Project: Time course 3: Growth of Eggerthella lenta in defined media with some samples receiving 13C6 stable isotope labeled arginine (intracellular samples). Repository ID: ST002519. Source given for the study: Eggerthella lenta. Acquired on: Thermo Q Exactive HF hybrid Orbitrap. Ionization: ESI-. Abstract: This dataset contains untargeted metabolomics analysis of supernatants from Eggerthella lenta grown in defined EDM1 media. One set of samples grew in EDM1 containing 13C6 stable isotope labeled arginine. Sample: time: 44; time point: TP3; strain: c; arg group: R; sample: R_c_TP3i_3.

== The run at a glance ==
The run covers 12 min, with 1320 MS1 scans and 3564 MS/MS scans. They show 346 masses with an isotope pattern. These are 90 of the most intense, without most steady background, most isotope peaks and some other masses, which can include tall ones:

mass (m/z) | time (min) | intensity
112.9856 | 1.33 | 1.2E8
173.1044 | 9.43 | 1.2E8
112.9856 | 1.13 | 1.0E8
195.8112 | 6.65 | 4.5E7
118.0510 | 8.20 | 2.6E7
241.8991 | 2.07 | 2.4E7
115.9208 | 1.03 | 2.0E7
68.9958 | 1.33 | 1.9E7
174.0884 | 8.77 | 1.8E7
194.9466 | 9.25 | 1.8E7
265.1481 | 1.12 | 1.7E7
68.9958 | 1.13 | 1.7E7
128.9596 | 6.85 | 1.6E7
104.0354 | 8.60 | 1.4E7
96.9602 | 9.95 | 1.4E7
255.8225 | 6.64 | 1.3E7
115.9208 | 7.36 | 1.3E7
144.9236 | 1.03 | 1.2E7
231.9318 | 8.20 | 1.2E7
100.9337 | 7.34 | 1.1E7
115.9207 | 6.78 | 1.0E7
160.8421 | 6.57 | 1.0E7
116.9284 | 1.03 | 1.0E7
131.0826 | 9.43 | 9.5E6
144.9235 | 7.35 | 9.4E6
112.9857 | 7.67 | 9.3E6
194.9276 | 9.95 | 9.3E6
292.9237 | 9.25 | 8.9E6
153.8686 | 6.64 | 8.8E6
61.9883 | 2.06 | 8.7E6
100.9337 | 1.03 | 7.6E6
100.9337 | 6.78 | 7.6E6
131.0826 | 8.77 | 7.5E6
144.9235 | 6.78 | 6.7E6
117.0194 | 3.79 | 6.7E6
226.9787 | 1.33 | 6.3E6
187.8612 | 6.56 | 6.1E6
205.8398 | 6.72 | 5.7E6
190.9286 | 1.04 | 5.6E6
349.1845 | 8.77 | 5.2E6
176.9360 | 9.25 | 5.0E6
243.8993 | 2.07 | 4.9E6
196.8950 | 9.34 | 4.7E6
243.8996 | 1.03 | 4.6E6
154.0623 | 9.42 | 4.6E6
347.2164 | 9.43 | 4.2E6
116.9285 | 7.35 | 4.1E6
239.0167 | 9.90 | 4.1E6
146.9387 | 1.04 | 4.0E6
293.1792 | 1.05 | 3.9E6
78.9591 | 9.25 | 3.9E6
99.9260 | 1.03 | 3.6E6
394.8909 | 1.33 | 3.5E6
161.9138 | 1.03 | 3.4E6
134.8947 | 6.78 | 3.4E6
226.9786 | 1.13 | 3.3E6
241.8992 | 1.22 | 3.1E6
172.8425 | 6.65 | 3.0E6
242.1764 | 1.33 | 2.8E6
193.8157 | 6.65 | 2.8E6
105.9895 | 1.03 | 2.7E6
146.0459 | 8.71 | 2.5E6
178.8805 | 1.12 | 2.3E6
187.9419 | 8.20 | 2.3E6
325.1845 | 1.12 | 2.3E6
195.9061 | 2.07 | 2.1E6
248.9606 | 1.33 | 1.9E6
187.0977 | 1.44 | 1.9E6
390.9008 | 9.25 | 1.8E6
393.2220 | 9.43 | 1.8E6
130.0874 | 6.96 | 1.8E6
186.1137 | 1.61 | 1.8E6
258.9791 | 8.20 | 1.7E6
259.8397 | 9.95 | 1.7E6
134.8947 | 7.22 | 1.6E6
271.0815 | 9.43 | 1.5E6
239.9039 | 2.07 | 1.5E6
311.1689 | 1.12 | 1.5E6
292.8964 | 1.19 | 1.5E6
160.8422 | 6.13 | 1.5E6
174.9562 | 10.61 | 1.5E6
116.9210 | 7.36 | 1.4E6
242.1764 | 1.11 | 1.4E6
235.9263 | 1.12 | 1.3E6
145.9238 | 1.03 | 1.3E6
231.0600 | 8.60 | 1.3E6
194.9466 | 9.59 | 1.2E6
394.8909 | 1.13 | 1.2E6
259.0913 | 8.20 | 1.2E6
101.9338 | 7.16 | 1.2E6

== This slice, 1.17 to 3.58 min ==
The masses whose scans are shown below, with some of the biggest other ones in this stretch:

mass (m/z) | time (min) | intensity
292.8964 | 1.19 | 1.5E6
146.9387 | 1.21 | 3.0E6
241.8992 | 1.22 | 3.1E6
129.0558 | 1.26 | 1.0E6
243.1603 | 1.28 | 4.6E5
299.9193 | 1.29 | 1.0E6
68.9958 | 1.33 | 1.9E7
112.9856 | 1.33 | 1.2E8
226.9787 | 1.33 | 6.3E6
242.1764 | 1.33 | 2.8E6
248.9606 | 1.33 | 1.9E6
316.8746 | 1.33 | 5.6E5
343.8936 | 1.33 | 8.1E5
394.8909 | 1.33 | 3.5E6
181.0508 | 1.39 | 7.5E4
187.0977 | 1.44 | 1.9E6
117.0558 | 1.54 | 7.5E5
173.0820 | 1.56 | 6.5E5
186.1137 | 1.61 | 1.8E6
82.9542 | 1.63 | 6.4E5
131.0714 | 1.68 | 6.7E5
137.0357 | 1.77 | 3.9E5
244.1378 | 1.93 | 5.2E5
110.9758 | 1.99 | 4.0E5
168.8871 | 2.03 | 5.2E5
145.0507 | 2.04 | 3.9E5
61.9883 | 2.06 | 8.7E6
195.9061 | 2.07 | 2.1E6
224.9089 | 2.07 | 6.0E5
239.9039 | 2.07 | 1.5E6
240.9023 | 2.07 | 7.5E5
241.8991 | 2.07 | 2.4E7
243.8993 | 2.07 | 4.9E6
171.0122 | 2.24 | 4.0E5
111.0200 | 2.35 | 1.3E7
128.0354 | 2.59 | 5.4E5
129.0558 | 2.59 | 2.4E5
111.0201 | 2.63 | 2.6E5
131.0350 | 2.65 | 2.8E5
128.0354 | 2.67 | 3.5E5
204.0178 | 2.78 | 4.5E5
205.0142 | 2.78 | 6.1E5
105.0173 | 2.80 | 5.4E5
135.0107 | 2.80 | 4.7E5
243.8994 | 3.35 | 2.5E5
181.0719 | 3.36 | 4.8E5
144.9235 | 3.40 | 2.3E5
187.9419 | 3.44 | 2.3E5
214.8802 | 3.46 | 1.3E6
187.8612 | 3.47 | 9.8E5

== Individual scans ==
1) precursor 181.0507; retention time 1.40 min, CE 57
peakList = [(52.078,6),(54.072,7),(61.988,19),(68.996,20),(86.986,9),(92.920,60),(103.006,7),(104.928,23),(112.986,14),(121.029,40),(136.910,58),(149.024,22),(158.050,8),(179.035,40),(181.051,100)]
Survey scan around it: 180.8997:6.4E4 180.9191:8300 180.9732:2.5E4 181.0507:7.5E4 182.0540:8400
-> Best ion formula, uncertain: C9H9O4-. The spectrum may be mixed.

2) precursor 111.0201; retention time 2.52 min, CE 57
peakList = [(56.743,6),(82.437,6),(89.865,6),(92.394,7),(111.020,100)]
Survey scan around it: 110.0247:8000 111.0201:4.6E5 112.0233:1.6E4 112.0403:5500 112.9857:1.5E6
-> Best ion formula, uncertain: C4H3N2O2-. A better scan would help confirm this.

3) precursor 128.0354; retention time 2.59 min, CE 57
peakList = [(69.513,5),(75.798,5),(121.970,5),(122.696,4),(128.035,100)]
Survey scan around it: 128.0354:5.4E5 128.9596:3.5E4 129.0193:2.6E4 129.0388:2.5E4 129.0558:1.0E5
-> Ion formula C5H6NO3-; adduct and structure open. A better scan would help confirm this.

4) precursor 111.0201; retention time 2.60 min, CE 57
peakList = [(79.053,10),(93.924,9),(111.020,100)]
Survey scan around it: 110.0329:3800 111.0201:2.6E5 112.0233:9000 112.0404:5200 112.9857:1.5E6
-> Best ion formula, uncertain: C4H3N2O2-. A better scan would help confirm this.

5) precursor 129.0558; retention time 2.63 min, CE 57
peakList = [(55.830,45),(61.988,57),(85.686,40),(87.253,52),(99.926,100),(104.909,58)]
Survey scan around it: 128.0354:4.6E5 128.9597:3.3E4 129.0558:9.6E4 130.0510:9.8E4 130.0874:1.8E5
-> Ion formula C6H9O3-; adduct and structure open. A better scan would help confirm this. Some main peaks are unassigned, so the spectrum may be mixed. The spectrum may be mixed.

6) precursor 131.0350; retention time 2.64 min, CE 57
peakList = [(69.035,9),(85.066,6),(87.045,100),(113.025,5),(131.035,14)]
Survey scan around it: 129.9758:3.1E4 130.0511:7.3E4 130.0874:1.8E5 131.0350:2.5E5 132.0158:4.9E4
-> Tentatively Glutaric acid, O=C(O)CCCC(=O)O (C5H8O4, [M-H]-).
Possible structures for C5H8O4 [M-H]- (probability): 65% Glutaric acid, O=C(O)CCCC(=O)O; 4% Methylsuccinic acid, CC(CC(=O)O)C(=O)O; 3% 2-hydroxy-2-methyl-3-oxobutanoic acid, CC(=O)C(C)(O)C(=O)O; 28% none of these
Assigned peaks: m/z 131.035 C5H7O4- (precursor); m/z 113.025 C5H5O3- (H2O lost); m/z 87.045 C4H7O2- (CO2 lost); m/z 69.035 C4H5O- (CH2O3 lost)

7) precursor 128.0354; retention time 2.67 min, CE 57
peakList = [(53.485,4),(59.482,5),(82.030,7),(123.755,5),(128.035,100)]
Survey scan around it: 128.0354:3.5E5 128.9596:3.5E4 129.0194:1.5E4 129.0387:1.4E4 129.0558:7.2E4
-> Ion formula C5H6NO3-; adduct and structure open. A better scan would help confirm this.

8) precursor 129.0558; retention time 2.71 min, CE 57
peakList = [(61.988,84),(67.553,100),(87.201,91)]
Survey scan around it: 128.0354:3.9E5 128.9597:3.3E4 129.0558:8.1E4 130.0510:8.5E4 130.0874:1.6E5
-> Ion formula C6H9O3-; adduct and structure open. A better scan would help confirm this. Some main peaks are unassigned, so the spectrum may be mixed.

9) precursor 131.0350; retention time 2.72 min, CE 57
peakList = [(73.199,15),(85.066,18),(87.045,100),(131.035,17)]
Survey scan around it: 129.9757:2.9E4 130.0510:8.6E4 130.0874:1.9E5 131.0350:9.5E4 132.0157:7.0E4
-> C5H7O4-; most likely C5H8O4 as [M-H]-. No structure assigned.
Possible structures for C5H8O4 [M-H]- (probability): 7% 2-hydroxy-2-methyl-3-oxobutanoic acid, CC(=O)C(C)(O)C(=O)O; 6% 5-hydroxy-3-oxopentanoic acid, O=C(O)CC(=O)CCO; 5% Glutaric acid, O=C(O)CCCC(=O)O; 82% none of these
Assigned peaks: m/z 131.035 C5H7O4- (precursor); m/z 87.045 C4H7O2- (CO2 lost)

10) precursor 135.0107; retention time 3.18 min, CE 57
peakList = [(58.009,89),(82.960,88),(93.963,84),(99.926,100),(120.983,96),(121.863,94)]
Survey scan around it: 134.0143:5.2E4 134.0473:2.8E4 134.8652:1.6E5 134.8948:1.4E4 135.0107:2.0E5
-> Likely inorganic or metal-containing ion.

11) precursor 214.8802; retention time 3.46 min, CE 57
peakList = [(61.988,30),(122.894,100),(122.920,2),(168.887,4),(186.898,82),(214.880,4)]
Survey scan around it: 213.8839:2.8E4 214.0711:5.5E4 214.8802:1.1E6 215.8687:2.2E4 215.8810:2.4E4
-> Likely inorganic or metal-containing ion.

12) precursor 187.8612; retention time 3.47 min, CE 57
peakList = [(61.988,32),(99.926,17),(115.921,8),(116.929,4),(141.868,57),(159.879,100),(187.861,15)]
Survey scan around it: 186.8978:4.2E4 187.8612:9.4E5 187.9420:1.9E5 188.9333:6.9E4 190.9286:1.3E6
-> Likely inorganic or metal-containing ion.

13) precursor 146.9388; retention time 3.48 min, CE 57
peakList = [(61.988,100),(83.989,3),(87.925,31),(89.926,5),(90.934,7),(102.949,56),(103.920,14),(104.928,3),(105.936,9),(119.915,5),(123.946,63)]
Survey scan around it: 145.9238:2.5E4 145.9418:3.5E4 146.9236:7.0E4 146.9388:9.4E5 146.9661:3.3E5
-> Likely inorganic or metal-containing ion.

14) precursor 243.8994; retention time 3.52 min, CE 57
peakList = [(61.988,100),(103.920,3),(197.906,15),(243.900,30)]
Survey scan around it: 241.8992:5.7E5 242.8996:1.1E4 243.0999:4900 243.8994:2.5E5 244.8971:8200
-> Likely inorganic or metal-containing ion. A better scan would help confirm this.

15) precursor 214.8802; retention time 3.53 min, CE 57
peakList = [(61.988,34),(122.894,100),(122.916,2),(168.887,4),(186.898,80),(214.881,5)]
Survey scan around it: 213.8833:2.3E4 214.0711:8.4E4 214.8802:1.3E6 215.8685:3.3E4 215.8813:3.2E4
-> Likely inorganic or metal-containing ion.

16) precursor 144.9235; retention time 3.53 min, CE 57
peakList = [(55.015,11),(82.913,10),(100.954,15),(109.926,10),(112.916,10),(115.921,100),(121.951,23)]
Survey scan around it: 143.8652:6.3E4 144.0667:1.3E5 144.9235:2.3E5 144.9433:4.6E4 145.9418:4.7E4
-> Likely inorganic or metal-containing ion.

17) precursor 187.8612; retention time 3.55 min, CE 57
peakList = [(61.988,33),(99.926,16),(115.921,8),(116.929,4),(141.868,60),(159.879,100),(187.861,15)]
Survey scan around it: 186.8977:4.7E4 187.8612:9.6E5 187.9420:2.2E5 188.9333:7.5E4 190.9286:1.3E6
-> Likely inorganic or metal-containing ion.

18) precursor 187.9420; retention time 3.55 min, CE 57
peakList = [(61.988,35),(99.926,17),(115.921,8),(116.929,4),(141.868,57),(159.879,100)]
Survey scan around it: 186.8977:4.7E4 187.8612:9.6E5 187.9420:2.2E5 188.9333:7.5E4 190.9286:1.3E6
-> Likely inorganic or metal-containing ion. The spectrum may be mixed.

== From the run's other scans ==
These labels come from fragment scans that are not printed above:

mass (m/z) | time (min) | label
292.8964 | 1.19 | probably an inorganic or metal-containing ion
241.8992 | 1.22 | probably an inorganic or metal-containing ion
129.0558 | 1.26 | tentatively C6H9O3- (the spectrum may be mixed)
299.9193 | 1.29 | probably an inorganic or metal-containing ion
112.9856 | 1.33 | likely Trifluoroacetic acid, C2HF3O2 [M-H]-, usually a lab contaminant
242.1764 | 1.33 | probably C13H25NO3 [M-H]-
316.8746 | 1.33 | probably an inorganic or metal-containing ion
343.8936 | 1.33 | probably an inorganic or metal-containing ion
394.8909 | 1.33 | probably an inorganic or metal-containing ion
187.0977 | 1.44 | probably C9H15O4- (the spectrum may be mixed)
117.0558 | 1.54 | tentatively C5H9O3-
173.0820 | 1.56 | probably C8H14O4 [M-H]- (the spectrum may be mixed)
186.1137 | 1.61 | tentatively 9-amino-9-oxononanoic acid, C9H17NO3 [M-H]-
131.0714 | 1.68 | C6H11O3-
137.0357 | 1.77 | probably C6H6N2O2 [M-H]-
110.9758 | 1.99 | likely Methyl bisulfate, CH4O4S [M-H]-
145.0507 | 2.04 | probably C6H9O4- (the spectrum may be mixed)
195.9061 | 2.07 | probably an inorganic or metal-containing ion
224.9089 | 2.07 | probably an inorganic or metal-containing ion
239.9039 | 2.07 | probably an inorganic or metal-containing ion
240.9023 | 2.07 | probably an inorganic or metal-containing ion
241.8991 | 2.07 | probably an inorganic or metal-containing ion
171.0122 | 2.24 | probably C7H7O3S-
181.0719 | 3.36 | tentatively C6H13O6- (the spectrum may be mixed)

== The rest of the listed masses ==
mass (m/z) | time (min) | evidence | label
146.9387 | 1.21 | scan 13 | probably an inorganic or metal-containing ion
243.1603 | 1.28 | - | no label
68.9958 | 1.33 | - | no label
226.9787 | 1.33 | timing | probably [2M-H]- of the molecule that gives 112.9856 (likely Trifluoroacetic acid), usually a lab contaminant
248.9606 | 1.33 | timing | probably [2M+Na-2H]- of the molecule that gives 112.9856 (likely Trifluoroacetic acid), usually a lab contaminant
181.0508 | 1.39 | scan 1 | tentatively C9H9O4- (the spectrum may be mixed)
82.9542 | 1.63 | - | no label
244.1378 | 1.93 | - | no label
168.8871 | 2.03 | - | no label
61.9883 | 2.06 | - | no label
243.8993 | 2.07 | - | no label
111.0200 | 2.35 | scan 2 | tentatively C4H3N2O2-
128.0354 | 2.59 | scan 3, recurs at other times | probably C5H6NO3- (perhaps background, or a peak's tail)
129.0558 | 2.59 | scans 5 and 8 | probably C6H9O3- (the spectrum may be mixed)
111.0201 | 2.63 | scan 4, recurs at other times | tentatively C4H3N2O2- (perhaps background, or a peak's tail)
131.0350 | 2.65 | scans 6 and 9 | tentatively Glutaric acid, C5H8O4 [M-H]-
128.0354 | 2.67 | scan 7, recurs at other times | probably C5H6NO3- (perhaps background, or a peak's tail)
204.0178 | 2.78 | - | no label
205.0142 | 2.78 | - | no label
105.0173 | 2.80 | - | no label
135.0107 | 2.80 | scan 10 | probably an inorganic or metal-containing ion
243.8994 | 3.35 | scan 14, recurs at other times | probably an inorganic or metal-containing ion (perhaps background, or a peak's tail)
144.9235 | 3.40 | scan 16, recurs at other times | probably an inorganic or metal-containing ion (perhaps background, or a peak's tail)
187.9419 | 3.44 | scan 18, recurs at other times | probably an inorganic or metal-containing ion (perhaps background, or a peak's tail)
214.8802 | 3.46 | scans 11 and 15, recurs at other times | probably an inorganic or metal-containing ion (perhaps background, or a peak's tail)
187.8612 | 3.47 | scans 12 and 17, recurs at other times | probably an inorganic or metal-containing ion (perhaps background, or a peak's tail)

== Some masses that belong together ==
- At 1.33 min, 3 masses probably come from one molecule, likely Trifluoroacetic acid (C2HF3O2), usually a lab contaminant: 112.9856 [M-H]-, 226.9787 [2M-H]- and 248.9606 [2M+Na-2H]-.